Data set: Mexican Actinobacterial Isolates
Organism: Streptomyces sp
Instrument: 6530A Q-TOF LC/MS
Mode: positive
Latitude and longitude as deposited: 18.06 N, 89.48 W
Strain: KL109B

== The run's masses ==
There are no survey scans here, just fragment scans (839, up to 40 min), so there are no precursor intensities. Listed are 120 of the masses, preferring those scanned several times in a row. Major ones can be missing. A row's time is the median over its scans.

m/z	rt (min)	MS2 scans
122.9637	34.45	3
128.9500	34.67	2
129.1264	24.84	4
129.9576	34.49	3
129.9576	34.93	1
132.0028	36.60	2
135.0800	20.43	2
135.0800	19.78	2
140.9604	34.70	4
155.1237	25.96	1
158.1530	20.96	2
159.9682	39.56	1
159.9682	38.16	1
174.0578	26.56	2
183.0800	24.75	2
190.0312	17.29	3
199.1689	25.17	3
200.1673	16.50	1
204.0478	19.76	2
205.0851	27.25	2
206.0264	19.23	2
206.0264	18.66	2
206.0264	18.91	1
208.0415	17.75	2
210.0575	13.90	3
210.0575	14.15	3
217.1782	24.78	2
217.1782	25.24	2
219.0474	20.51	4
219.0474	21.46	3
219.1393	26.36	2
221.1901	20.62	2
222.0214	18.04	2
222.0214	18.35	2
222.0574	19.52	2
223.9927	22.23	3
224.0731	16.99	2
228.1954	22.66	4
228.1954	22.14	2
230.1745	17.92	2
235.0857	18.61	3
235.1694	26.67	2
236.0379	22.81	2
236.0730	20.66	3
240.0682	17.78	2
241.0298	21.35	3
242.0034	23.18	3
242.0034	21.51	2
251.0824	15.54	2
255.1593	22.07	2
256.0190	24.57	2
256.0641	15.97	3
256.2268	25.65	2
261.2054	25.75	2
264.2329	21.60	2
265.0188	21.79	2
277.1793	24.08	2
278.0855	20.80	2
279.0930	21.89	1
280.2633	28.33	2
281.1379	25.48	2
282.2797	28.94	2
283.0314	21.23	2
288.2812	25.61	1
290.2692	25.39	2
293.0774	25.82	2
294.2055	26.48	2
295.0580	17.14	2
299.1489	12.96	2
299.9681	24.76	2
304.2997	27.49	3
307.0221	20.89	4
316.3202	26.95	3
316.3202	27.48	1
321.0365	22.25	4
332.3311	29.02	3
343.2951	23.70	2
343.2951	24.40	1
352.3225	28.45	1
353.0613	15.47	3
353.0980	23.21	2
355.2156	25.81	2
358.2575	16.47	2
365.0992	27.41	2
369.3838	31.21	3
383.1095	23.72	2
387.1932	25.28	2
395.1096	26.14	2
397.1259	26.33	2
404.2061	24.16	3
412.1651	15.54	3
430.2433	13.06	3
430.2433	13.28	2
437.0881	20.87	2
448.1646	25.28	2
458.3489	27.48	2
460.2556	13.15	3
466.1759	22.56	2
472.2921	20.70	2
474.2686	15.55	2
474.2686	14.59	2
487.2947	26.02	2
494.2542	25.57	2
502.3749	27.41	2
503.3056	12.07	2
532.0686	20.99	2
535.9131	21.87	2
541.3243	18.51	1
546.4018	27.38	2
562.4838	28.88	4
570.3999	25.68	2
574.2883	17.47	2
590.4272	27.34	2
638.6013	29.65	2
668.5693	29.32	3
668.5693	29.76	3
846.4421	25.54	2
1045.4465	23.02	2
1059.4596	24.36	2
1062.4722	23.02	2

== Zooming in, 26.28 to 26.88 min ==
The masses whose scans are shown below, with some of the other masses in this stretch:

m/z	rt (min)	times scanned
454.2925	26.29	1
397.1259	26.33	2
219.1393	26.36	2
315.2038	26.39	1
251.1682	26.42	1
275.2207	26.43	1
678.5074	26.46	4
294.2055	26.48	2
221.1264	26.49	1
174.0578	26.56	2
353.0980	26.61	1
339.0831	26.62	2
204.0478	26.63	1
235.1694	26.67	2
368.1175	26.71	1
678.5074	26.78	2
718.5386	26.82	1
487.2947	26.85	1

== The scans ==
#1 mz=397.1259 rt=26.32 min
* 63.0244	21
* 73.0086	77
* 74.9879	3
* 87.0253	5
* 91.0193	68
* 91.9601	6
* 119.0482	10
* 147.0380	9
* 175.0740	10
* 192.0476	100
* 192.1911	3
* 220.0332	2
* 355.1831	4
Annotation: Formula candidates: C14H25N2O9S+ 0.12.

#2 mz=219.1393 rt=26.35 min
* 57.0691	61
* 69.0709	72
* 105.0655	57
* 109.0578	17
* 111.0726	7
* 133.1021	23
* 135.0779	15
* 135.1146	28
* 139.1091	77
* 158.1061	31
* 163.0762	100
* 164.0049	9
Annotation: Mass differences fit C4H8 to 163.0762. Fragments with one fitting formula: 69.0709 C5H9+, 57.0691 C4H9+.

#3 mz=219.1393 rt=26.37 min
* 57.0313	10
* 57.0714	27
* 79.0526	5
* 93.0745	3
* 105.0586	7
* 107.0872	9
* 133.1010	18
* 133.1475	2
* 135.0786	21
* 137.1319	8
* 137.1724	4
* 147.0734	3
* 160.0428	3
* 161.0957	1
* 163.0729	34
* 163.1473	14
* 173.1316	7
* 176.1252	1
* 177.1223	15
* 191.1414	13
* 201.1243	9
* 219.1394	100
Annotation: Composition C14H19O2+; not identified further. This scan alone may not settle the call. Confidence 0.95.
Peak assignments:
  219.1394 C14H19O2+ (precursor)
  191.1414 C13H19O+
  173.1316 C13H17+
  163.1473 C12H19+
  137.1319 C10H17+
  135.0786 C9H11O+
  133.1010 C10H13+
  107.0872 C8H11+
  79.0526 C6H7+
  57.0714 C4H9+
Structure candidates for C14H18O2 [M+H]+, most likely first:
  1-[4-methoxy-3-(3-methylbut-2-enyl)phenyl]ethanone, COc1ccc(C(C)=O)cc1CC=C(C)C: 0.10
  C=C(C)C1C(=O)c2c(C)coc2CC1(C)C: 0.03
  other: 0.87

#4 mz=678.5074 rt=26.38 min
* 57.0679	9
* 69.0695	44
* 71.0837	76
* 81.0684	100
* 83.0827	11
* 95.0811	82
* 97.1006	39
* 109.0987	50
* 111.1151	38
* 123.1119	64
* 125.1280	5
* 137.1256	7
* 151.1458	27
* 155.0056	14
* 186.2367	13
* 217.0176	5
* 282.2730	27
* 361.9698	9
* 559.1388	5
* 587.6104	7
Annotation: Best ion formula, uncertain: C36H73NO8P+. Confidence 0.76.
Peak assignments:
  111.1151 C8H15+
  97.1006 C7H13+
  81.0684 C6H9+
  71.0837 C5H11+
  69.0695 C5H9+
  57.0679 C4H9+

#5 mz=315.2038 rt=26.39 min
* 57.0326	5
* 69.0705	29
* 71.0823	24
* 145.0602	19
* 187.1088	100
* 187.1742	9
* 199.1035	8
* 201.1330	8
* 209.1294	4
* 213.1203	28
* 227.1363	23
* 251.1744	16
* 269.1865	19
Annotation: Fragments with one fitting formula: 69.0705 C5H9+, 57.0326 C3H5O+. Formula candidates: C14H27N4O4+ 0.09.

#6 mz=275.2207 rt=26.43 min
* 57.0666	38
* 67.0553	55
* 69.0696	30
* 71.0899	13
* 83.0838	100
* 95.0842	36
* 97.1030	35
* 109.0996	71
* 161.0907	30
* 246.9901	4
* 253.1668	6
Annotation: Best ion formula, uncertain: C15H31O4+. Confidence 0.77.
Peak assignments:
  109.0996 C8H13+
  95.0842 C7H11+
  83.0838 C6H11+
  69.0696 C5H9+
  67.0553 C5H7+
Structure candidates for C15H30O4 [M+H]+, most likely first:
  Turpetholic acid A, CCCC(O)CCCCCCCCC(O)CC(=O)O: 0.10
  2,15-dihydroxy-pentadecylic acid, O=C(O)C(O)CCCCCCCCCCCCCO: 0.05
  other: 0.85

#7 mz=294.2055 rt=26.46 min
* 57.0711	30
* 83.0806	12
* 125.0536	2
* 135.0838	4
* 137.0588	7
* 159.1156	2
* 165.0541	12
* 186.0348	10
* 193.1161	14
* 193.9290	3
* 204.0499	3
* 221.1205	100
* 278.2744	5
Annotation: Composition C17H28NO3+; not identified further. Some main peaks are unassigned, so the spectrum may be mixed.

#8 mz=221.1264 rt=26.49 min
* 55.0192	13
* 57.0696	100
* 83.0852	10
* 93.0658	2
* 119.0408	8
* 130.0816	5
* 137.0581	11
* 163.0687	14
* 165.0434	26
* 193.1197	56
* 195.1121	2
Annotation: Fragments with one fitting formula: 83.0852 C6H11+, 57.0696 C4H9+, 55.0192 C3H3O+. Formula candidates: C12H17N2O2+ 0.27.

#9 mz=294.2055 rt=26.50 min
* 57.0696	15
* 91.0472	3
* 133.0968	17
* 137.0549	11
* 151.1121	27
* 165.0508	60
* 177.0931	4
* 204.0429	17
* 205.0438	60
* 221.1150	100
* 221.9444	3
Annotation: Composition C17H28NO3+; not identified further. Some main peaks are unassigned, so the spectrum may be mixed.

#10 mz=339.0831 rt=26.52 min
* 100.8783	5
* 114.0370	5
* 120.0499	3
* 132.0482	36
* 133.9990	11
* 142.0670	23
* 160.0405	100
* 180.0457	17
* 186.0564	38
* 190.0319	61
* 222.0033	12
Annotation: Ion C15H19N2O3S2+, likely [M+H]+ of C15H18N2O3S2; structure open. Confidence 0.94. Likely class: Carboxylic acids and derivatives.
Peak assignments:
  222.0033 C10H8NOS2+
  190.0319 C10H8NOS+
  142.0670 C7H12NS+
  132.0482 C5H10NOS+
  114.0370 C5H8NS+

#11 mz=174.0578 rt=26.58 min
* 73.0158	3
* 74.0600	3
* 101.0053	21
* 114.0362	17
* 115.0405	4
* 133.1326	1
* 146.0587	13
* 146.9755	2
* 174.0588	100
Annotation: Mass differences fit C2H4O2 to 114.0362. Fragments with one fitting formula: 74.0600 C3H8NO+.

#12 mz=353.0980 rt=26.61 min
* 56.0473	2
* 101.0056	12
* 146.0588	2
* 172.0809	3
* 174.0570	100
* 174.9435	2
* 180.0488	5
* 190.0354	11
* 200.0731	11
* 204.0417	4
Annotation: [M+H]+ of C16H20N2O3S2; a weak lead is CCOC(=O)C1CSC(C2CSC(c3ccccc3O)=N2)N1C or something close to it. Confidence 0.51. Likely class: Carboxylic acids and derivatives.
Peak assignments:
  200.0731 C9H14NO2S+
  190.0354 C7H12NOS2+
  174.0570 C7H12NO2S+
  101.0056 C4H5OS+
Structure candidates for C16H20N2O3S2 [M+H]+, most likely first:
  CCOC(=O)C1CSC(C2CSC(c3ccccc3O)=N2)N1C: 0.27
  Watasemycin B, CC1SC(c2ccccc2O)=NC1C1SCC(C)(C(=O)O)N1C: 0.09
  COC(=O)C1(C)CSC(C2CSC(c3ccccc3O)=N2)N1C (in silico): 0.07
  other: 0.57

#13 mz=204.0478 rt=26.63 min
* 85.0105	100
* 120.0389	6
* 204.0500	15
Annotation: Best ion formula, uncertain: C11H10NOS+. May be an in-source fragment. Confidence 0.76.
Peak assignments:
  85.0105 C4H5S+

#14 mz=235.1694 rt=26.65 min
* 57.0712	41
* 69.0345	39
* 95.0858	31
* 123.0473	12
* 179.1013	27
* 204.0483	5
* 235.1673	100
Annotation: [M+H]+ of C15H22O2; a weak lead is 3,5-Ditert-butyl-4-hydroxybenzaldehyde, CC(C)(C)c1cc(C=O)cc(C(C)(C)C)c1O or something close to it. This scan alone may not settle the call. Confidence 0.59.
Peak assignments:
  235.1673 C15H23O2+ (precursor)
  95.0858 C7H11+
  69.0345 C4H5O+
  57.0712 C4H9+
Structure candidates for C15H22O2 [M+H]+, most likely first:
  3,5-Ditert-butyl-4-hydroxybenzaldehyde, CC(C)(C)c1cc(C=O)cc(C(C)(C)C)c1O: 0.26
  3,5-Di-tert-butylsalicylaldehyde, CC(C)(C)c1cc(C=O)c(O)c(C(C)(C)C)c1: 0.07
  other: 0.67

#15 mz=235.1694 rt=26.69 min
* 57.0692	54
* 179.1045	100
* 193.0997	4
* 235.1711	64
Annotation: [M+H]+ of C15H22O2; a weak lead is 3,5-Ditert-butyl-4-hydroxybenzaldehyde, CC(C)(C)c1cc(C=O)cc(C(C)(C)C)c1O or something close to it. Confidence 0.64.
Peak assignments:
  235.1711 C15H23O2+ (precursor)
  179.1045 C11H15O2+
  57.0692 C4H9+
Structure candidates for C15H22O2 [M+H]+, most likely first:
  3,5-Ditert-butyl-4-hydroxybenzaldehyde, CC(C)(C)c1cc(C=O)cc(C(C)(C)C)c1O: 0.32
  3,5-Di-tert-butylsalicylaldehyde, CC(C)(C)c1cc(C=O)c(O)c(C(C)(C)C)c1: 0.08
  other: 0.60

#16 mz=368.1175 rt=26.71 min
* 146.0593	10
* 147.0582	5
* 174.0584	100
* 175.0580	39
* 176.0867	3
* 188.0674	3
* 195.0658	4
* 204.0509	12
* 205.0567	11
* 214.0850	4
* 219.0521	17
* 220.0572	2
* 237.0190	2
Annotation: Formula candidates: C17H22NO6S+ 0.42.

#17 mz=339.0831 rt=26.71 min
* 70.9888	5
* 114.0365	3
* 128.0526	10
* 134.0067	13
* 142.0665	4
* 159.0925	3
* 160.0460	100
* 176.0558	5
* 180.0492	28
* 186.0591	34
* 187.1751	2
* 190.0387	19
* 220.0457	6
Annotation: Composition C15H19N2O3S2+; not identified further.

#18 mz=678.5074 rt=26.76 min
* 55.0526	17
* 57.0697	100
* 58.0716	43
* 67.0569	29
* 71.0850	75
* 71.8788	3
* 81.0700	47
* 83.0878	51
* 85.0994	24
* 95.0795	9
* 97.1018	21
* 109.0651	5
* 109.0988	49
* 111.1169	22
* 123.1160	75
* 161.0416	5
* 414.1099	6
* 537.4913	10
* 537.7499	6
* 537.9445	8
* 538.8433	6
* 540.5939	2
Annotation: Best ion formula, uncertain: C36H73NO8P+. Confidence 0.79. Likely class: Glycerophospholipids.
Peak assignments:
  537.4913 C34H65O4+
  123.1160 C9H15+
  111.1169 C8H15+
  109.0651 C7H9O+
  97.1018 C7H13+
  85.0994 C6H13+
  81.0700 C6H9+
  71.0850 C5H11+
  57.0697 C4H9+
  55.0526 C4H7+

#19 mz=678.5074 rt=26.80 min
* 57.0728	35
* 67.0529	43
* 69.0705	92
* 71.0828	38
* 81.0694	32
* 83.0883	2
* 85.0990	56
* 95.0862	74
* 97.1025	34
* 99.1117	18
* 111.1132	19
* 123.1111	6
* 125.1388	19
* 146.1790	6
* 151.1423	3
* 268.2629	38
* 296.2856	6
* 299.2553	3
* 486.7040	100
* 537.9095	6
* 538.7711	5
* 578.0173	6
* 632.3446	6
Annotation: Best ion formula, uncertain: C36H73NO8P+. Confidence 0.74. Likely class: Glycerophospholipids.
Peak assignments:
  268.2629 C17H34NO+
  97.1025 C7H13+
  95.0862 C7H11+
  81.0694 C6H9+
  69.0705 C5H9+
  67.0529 C5H7+

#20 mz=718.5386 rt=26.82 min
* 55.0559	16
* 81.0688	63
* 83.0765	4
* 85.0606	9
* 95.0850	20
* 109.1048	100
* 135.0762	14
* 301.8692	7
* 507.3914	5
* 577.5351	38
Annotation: Best ion formula, uncertain: C39H77NO8P+. Confidence 0.75.
Peak assignments:
  577.5351 C34H74O4P+
  95.0850 C7H11+
  81.0688 C6H9+
  55.0559 C4H7+

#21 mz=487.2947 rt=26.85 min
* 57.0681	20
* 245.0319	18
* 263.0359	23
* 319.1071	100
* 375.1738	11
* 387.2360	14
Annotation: Best ion formula, uncertain: C29H44O4P+. This scan alone may not settle the call. Confidence 0.71.
Peak assignments:
  375.1738 C21H28O4P+
  319.1071 C17H20O4P+
  57.0681 C4H9+
Structure candidates for C29H43O4P [M+H]+, most likely first:
  CC(C)(C)c1cc2c(c(C(C)(C)C)c1)OP(=O)(O)Oc1c(cc(C(C)(C)C)cc1C(C)(C)C)C2: 0.34
  CC(C)(C)c1ccc2c(C(C)(C)C)c1Cc1c(C(C)(C)C)ccc(c1C(C)(C)C)OP(=O)(O)O2: 0.03
  other: 0.63

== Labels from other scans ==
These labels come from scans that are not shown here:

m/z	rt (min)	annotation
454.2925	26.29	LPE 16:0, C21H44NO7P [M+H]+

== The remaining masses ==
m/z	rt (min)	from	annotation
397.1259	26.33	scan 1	unlabelled
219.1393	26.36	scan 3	probably C14H19O2+
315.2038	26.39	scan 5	unlabelled
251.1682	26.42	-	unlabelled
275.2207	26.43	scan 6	tentatively C15H31O4+
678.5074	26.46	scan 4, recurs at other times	tentatively C36H73NO8P+ (perhaps background, or a peak's tail)
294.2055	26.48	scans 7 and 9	probably C17H28NO3+ (the spectrum may be mixed)
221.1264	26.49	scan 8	unlabelled
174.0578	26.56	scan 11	unlabelled
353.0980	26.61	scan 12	tentatively CCOC(=O)C1CSC(C2CSC(c3ccccc3O)=N2)N1C or an isomer, C16H20N2O3S2 [M+H]+
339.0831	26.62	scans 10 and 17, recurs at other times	probably C15H18N2O3S2 [M+H]+ (perhaps background, or a peak's tail)
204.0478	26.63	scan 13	tentatively C11H10NOS+
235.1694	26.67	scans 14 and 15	tentatively 3,5-Ditert-butyl-4-hydroxybenzaldehyde or an isomer, C15H22O2 [M+H]+, usually a lab contaminant
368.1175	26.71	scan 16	unlabelled
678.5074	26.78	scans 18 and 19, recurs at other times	tentatively C36H73NO8P+ (perhaps background, or a peak's tail)
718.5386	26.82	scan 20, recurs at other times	tentatively C39H77NO8P+ (perhaps background, or a peak's tail)
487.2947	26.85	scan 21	tentatively C29H44O4P+